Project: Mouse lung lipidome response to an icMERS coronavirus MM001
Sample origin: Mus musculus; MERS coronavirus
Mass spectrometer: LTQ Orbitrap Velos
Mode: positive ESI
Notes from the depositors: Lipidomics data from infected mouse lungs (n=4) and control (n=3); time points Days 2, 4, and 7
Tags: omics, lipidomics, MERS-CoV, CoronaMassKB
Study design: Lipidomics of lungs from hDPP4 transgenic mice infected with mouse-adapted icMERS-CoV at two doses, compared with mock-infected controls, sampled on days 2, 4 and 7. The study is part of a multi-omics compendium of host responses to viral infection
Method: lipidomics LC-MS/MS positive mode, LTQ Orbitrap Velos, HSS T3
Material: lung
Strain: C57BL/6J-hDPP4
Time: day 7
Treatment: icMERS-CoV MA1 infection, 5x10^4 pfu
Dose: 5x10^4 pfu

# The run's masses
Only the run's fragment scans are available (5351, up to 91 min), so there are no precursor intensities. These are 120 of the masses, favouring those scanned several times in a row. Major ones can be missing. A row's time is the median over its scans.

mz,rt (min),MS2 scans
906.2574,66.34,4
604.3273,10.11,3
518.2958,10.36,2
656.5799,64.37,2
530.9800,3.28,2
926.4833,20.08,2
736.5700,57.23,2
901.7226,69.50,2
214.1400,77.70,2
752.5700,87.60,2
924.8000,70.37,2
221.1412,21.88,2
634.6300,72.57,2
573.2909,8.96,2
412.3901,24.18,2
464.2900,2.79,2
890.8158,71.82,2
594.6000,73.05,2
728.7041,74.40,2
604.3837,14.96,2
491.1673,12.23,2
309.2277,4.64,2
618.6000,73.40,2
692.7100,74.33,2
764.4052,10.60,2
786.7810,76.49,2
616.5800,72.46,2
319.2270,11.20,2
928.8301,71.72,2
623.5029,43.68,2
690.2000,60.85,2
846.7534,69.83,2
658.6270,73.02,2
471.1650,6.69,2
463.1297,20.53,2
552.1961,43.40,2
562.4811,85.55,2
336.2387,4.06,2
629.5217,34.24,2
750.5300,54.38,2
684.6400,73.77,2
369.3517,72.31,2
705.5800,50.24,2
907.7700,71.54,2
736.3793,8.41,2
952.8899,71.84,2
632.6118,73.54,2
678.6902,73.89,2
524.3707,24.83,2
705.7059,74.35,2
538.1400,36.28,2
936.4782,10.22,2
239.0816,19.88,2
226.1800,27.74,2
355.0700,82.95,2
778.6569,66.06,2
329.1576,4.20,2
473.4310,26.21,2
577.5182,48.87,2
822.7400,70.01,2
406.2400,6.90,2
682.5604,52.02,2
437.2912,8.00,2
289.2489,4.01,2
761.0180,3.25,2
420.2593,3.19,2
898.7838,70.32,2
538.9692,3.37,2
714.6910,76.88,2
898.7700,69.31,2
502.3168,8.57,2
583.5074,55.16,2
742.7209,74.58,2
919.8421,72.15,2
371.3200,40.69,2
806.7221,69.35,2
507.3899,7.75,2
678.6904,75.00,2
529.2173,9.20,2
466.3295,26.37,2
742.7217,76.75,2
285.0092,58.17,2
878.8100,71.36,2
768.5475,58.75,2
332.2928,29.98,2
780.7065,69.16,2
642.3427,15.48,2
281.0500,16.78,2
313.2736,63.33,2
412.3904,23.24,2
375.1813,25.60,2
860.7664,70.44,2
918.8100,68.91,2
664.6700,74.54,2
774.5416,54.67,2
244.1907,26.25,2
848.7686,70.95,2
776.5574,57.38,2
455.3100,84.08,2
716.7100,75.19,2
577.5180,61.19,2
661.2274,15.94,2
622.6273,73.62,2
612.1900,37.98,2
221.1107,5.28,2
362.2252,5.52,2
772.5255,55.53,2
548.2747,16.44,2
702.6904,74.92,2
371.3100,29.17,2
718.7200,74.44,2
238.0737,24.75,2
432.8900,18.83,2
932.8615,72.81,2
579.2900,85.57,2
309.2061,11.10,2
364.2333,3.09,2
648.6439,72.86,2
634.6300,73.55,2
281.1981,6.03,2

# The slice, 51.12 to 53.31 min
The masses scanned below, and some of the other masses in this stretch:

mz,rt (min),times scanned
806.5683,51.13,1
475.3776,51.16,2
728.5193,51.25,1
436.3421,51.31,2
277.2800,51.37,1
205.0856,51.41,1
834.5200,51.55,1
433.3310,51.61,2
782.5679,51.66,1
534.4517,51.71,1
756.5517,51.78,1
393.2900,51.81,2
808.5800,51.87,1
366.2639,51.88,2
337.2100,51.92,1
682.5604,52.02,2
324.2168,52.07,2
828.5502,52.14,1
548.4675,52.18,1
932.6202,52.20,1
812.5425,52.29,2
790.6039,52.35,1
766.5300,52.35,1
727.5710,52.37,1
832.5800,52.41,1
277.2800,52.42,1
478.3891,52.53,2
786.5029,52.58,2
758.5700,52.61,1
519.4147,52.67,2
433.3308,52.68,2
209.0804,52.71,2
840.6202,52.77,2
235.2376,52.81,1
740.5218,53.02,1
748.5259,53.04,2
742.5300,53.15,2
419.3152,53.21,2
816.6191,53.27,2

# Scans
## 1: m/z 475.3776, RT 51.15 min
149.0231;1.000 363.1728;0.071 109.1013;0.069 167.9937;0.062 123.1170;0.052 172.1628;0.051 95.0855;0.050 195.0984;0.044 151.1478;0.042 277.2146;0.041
By mass alone: 123.1170 C9H15+, 109.1013 C8H13+, 95.0855 C7H11+. No formula scored well. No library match.

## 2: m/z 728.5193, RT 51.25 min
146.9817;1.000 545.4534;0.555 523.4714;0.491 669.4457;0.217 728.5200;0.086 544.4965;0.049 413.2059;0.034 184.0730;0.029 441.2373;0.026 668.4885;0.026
Ion C38H76NNaO8P+, likely [M+Na]+ of C38H76NO8P; structure open. (p = 0.90).
Peak formulas, by exact mass: 728.5200 precursor; 669.4457 C35H67NaO8P+ (loss of C3H9N); 146.9817 C2H5NaO4P+

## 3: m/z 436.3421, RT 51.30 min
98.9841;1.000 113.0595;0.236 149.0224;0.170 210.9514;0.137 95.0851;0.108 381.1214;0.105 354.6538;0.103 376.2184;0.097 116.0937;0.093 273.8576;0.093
Best ion formula, uncertain: C26H46NO4+.

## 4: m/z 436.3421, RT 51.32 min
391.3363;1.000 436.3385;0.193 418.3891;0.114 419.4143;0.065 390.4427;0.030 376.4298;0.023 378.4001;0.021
Best ion formula, uncertain: C26H46NO4+. This scan alone may not settle the call. Much of the strong signal is not assigned to this ion.

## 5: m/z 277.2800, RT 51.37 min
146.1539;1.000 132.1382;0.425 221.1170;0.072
No formula scored well. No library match.

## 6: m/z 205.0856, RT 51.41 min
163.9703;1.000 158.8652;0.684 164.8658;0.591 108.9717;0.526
Best ion formula, uncertain: C12H13O3+.

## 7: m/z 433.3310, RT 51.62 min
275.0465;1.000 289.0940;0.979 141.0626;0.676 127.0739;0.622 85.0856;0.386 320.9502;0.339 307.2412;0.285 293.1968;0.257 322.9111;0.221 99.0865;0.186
Best ion formula, uncertain: C27H45O4+. Much of the strong signal is not assigned to this ion.

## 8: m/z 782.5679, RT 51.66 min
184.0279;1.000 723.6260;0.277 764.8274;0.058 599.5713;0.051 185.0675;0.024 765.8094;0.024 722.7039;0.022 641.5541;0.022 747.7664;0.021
Best ion formula, uncertain: C44H81NO8P+. (p = 0.60).
Peak formulas, by exact mass: 184.0279 C8H9O3P+•

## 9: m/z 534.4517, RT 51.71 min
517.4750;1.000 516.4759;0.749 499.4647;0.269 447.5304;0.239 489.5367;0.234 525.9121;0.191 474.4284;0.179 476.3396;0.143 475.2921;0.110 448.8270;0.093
Best ion formula, uncertain: C33H60NO4+. Much of the strong signal is not assigned to this ion.

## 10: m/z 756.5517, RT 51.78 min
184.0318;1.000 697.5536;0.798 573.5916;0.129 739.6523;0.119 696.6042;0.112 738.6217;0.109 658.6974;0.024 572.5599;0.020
Candidate ion formulas, none certain: C40H80NNaO8P+ 0.27. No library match.

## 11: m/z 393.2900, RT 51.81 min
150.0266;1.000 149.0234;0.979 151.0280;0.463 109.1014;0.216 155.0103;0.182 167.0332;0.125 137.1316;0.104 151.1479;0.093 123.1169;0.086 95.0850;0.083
By mass alone: 151.1479 C11H19+, 123.1169 C9H15+, 109.1014 C8H13+, 95.0850 C7H11+. No formula scored well. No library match.

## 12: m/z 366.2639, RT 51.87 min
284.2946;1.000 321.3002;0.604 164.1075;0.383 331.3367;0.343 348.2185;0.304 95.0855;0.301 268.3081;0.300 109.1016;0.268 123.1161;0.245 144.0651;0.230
By mass alone: 164.1075 C10H14NO+, 144.0651 C6H10NO3+, 123.1161 C9H15+, 109.1016 C8H13+, 95.0855 C7H11+. No formula scored well. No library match.

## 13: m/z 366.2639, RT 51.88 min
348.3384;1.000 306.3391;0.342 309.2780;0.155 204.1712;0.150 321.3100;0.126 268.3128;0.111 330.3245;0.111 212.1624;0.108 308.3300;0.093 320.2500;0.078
Best ion formula, uncertain: C21H36NO4+.

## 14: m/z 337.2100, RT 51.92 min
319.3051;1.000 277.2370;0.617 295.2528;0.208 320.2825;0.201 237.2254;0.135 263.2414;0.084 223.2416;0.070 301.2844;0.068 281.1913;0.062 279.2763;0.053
Best ion formula, uncertain: C16H30N2NaO4+. This spectrum alone may not be enough to confirm it. Much of the strong signal is not assigned to this ion.

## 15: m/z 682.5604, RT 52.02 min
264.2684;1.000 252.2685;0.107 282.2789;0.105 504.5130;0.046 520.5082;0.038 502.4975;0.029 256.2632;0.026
Likely the lipid HexCer 34:1;O2 (C40H77NO8, [M+H-H2O]+). (p = 0.81).
Peak formulas, by exact mass: 504.5130 C34H66NO+; 282.2789 C18H36NO+; 264.2684 C18H34N+; 252.2685 C17H34N+

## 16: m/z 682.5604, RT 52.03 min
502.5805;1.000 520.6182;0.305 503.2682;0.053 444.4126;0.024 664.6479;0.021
Composition C40H76NO7+; not identified further. This scan alone may not settle the call. Much of the strong signal is not assigned to this ion.

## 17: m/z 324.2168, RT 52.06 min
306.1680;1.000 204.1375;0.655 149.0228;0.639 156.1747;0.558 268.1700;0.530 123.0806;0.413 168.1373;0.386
Best ion formula, uncertain: C18H30NO4+. (p = 0.51).
Peak formulas, by exact mass: 204.1375 C13H18NO+; 168.1373 C10H18NO+; 156.1747 C10H22N+; 149.0228 C8H5O3+; 123.0806 C8H11O+

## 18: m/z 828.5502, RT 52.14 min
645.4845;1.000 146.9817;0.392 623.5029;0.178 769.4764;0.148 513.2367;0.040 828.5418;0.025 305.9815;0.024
Ion C46H80NNaO8P+, likely [M+Na]+ of C46H80NO8P; structure open. (p = 0.98).
Peak formulas, by exact mass: 828.5418 precursor; 769.4764 C43H71NaO8P+ (loss of C3H9N); 513.2367 C27H39NaO6P+; 146.9817 C2H5NaO4P+

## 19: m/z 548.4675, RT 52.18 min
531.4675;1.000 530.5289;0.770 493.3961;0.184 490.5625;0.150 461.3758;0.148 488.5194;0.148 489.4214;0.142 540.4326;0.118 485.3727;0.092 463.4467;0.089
Best ion formula, uncertain: C34H62NO4+.

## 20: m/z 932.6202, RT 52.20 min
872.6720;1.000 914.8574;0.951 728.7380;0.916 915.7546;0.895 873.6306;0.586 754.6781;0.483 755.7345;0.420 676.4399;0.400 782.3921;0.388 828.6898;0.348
Best ion formula, uncertain: C49H91NO13P+. Much of the strong signal is not assigned to this ion.

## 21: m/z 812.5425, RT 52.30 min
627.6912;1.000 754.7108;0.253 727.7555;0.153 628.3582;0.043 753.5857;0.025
Best ion formula, uncertain: C44H79NO10P+. Much of the strong signal is not assigned to this ion.

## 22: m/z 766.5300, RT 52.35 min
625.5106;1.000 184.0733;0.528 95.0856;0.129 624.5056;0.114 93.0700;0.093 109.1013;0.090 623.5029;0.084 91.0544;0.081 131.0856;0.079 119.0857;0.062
Mass differences fit C2H8NO4P to 625.5106. By mass alone: 131.0856 C10H11+, 119.0857 C9H11+, 109.1013 C8H13+, 95.0856 C7H11+, 93.0700 C7H9+, 91.0544 C7H7+. No formula scored well. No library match.

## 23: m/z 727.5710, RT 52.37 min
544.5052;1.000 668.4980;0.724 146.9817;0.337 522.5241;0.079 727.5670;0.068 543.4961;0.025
Ion C39H81N2NaO6P+, likely [M+Na]+ of C39H81N2O6P; structure open. (p = 0.94).
Peak formulas, by exact mass: 727.5670 precursor; 668.4980 C36H72NNaO6P+ (loss of C3H9N); 522.5241 C34H68NO2+; 146.9817 C2H5NaO4P+

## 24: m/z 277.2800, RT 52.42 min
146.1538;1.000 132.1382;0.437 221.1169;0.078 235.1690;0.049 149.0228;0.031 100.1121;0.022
No formula scored well. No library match.

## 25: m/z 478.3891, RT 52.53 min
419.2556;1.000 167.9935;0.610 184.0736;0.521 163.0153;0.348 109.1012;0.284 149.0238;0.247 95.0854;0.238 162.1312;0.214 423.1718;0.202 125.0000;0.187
By mass alone: 109.1012 C8H13+, 95.0854 C7H11+. No formula scored well. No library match.

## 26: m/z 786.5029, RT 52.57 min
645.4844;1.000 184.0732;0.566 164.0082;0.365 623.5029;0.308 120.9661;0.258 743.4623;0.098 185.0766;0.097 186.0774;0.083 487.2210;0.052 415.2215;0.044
Best ion formula, uncertain: C43H74NNaO8P+. (p = 0.77).
Peak formulas, by exact mass: 743.4623 C41H69NaO8P+ (loss of C2H5N); 645.4844 C41H66NaO4+; 487.2210 C25H37NaO6P+; 415.2215 C19H37NaO6P+; 164.0082 C2H8NNaO4P+

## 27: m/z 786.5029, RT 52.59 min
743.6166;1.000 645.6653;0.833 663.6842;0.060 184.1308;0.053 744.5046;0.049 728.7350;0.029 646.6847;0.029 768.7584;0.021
Best ion formula, uncertain: C43H74NNaO8P+. This scan alone may not settle the call. Much of the strong signal is not assigned to this ion.

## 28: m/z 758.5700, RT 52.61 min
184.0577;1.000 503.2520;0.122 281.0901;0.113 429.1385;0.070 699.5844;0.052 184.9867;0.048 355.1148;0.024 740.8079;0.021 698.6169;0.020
Best ion formula, uncertain: C42H81NO8P+.

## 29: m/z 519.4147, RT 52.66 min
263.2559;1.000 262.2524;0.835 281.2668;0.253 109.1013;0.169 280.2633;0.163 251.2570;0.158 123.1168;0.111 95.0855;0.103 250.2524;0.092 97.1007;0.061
By mass alone: 123.1168 C9H15+, 109.1013 C8H13+, 97.1007 C7H13+, 95.0855 C7H11+. No formula scored well. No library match.

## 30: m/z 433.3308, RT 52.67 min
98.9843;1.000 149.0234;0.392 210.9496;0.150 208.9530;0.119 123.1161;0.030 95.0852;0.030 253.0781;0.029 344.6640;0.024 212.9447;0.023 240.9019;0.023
Best ion formula, uncertain: C27H45O4+. Much of the strong signal is not assigned to this ion.

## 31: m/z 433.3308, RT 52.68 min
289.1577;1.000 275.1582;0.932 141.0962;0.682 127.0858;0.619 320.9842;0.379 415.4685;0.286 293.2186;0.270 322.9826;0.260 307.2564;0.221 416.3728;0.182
Best ion formula, uncertain: C27H45O4+. Much of the strong signal is not assigned to this ion.

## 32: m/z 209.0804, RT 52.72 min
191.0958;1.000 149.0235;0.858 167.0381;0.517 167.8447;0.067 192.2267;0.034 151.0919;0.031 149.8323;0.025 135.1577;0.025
Best ion formula, uncertain: C11H13O4+. Much of the strong signal is not assigned to this ion.

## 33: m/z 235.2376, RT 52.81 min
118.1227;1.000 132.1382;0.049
Composition C12H31N2O2+; not identified further. (p = 0.97).
Peak formulas, by exact mass: 132.1382 C7H18NO+; 118.1227 C6H16NO+

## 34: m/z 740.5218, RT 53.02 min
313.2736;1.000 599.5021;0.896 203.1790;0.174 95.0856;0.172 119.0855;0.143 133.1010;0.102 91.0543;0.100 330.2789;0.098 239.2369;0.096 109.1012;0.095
Composition C41H75NO8P+; not identified further. (p = 1.00).
Peak formulas, by exact mass: 599.5021 C39H67O4+; 330.2789 C22H36NO+; 313.2736 C19H37O3+; 239.2369 C16H31O+; 203.1790 C15H23+; 133.1010 C10H13+; 119.0855 C9H11+; 109.1012 C8H13+; 95.0856 C7H11+; 91.0543 C7H7+

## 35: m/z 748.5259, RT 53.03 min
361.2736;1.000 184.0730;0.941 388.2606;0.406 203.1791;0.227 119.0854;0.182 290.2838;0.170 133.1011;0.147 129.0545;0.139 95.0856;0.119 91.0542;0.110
Composition C43H75NO7P+; not identified further. (p = 1.00).
Peak formulas, by exact mass: 388.2606 C20H39NO4P+; 361.2736 C23H37O3+; 290.2838 C20H36N+; 203.1791 C15H23+; 184.0730 C5H15NO4P+; 133.1011 C10H13+; 129.0545 C6H9O3+; 119.0854 C9H11+; 95.0856 C7H11+; 91.0542 C7H7+

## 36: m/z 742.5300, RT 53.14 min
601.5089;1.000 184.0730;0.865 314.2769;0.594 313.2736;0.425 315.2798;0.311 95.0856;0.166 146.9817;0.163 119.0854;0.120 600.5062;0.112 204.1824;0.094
Best ion formula, uncertain: C41H75NO8P+. The selected precursor is its M+2 isotope peak. (p = 0.53)

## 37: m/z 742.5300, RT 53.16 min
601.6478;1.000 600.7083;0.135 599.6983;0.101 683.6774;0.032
Best ion formula, uncertain: C41H75NO8P+. The selected precursor is its M+2 isotope peak.

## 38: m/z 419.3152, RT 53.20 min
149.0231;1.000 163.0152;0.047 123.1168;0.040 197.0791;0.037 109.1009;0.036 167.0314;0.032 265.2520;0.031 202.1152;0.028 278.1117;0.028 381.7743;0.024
[M+H]+ of C26H42O4; a weak lead is Diisononyl phthalate, CC(C)CCCCCCOC(=O)c1ccccc1C(=O)OCCCCCCC(C)C or something close to it. (p = 0.60).
Peak formulas, by exact mass: 149.0231 C8H5O3+; 123.1168 C9H15+

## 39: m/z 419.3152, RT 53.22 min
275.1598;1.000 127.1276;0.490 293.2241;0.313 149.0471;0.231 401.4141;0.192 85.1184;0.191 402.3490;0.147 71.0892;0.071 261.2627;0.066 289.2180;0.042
Best ion formula, uncertain: C26H43O4+. Much of the strong signal is not assigned to this ion.

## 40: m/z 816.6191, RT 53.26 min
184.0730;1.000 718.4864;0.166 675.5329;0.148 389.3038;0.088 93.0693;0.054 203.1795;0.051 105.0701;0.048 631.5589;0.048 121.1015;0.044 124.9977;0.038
Likely the lipid SM 39:4;O4 (C44H83N2O8P, [M+NH4]+). (p = 0.72).
Peak formulas, by exact mass: 675.5329 C38H76O7P+; 389.3038 C25H41O3+; 203.1795 C15H23+; 184.0730 C5H15NO4P+; 121.1015 C9H13+; 105.0701 C8H9+; 93.0693 C7H9+

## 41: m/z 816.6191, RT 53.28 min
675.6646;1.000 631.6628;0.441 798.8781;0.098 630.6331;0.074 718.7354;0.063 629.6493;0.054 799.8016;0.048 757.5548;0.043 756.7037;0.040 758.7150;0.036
A weak lead: SM 39:4;O4, C44H83N2O8P, [M+NH4]+. This scan alone may not settle the call. (p = 0.67)

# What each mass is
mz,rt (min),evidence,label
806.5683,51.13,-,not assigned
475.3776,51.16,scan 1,not assigned
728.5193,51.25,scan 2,probably C38H76NO8P [M+Na]+
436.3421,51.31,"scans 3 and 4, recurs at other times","tentatively C26H46NO4+ (perhaps background, or a peak's tail)"
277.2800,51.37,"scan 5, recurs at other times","not assigned (perhaps background, or a peak's tail)"
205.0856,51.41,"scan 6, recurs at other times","tentatively C12H13O3+ (perhaps background, or a peak's tail)"
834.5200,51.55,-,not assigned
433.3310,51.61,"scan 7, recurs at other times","tentatively C27H45O4+ (the spectrum may be mixed) (perhaps background, or a peak's tail)"
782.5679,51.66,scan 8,tentatively C44H81NO8P+
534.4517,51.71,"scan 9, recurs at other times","tentatively C33H60NO4+ (the spectrum may be mixed) (perhaps background, or a peak's tail)"
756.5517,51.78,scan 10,not assigned
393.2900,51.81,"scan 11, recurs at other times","not assigned (perhaps background, or a peak's tail)"
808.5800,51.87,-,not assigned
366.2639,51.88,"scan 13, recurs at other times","tentatively C21H36NO4+ (perhaps background, or a peak's tail)"
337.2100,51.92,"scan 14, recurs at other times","tentatively C16H30N2NaO4+ (the spectrum may be mixed) (perhaps background, or a peak's tail)"
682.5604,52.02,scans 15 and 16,"likely HexCer 34:1;O2, C40H77NO8 [M+H-H2O]+"
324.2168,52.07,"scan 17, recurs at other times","tentatively C18H30NO4+ (perhaps background, or a peak's tail)"
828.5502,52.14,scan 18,probably C46H80NO8P [M+Na]+
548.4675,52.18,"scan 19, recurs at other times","tentatively C34H62NO4+ (perhaps background, or a peak's tail)"
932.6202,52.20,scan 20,tentatively C49H91NO13P+ (the spectrum may be mixed)
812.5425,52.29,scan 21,tentatively C44H79NO10P+ (the spectrum may be mixed)
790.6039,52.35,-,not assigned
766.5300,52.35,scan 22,not assigned
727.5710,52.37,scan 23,probably C39H81N2O6P [M+Na]+
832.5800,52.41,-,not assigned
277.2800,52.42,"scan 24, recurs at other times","not assigned (perhaps background, or a peak's tail)"
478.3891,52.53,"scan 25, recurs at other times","not assigned (perhaps background, or a peak's tail)"
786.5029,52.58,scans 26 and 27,tentatively C43H74NNaO8P+
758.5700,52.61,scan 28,tentatively C42H81NO8P+
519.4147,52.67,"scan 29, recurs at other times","not assigned (perhaps background, or a peak's tail)"
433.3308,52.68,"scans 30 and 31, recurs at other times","tentatively C27H45O4+ (the spectrum may be mixed) (perhaps background, or a peak's tail)"
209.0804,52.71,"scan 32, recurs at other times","tentatively C11H13O4+ (the spectrum may be mixed) (perhaps background, or a peak's tail)"
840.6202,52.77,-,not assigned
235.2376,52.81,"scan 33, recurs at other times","C12H31N2O2+ (perhaps background, or a peak's tail)"
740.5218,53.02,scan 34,C41H75NO8P+
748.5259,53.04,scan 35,C43H75NO7P+
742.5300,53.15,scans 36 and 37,perhaps an isotope peak of C41H75NO8P+
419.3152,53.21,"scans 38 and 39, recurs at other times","tentatively Diisononyl phthalate or an isomer, C26H42O4 [M+H]+, usually a lab contaminant (perhaps background, or a peak's tail)"
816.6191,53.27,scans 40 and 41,"likely SM 39:4;O4, C44H83N2O8P [M+NH4]+"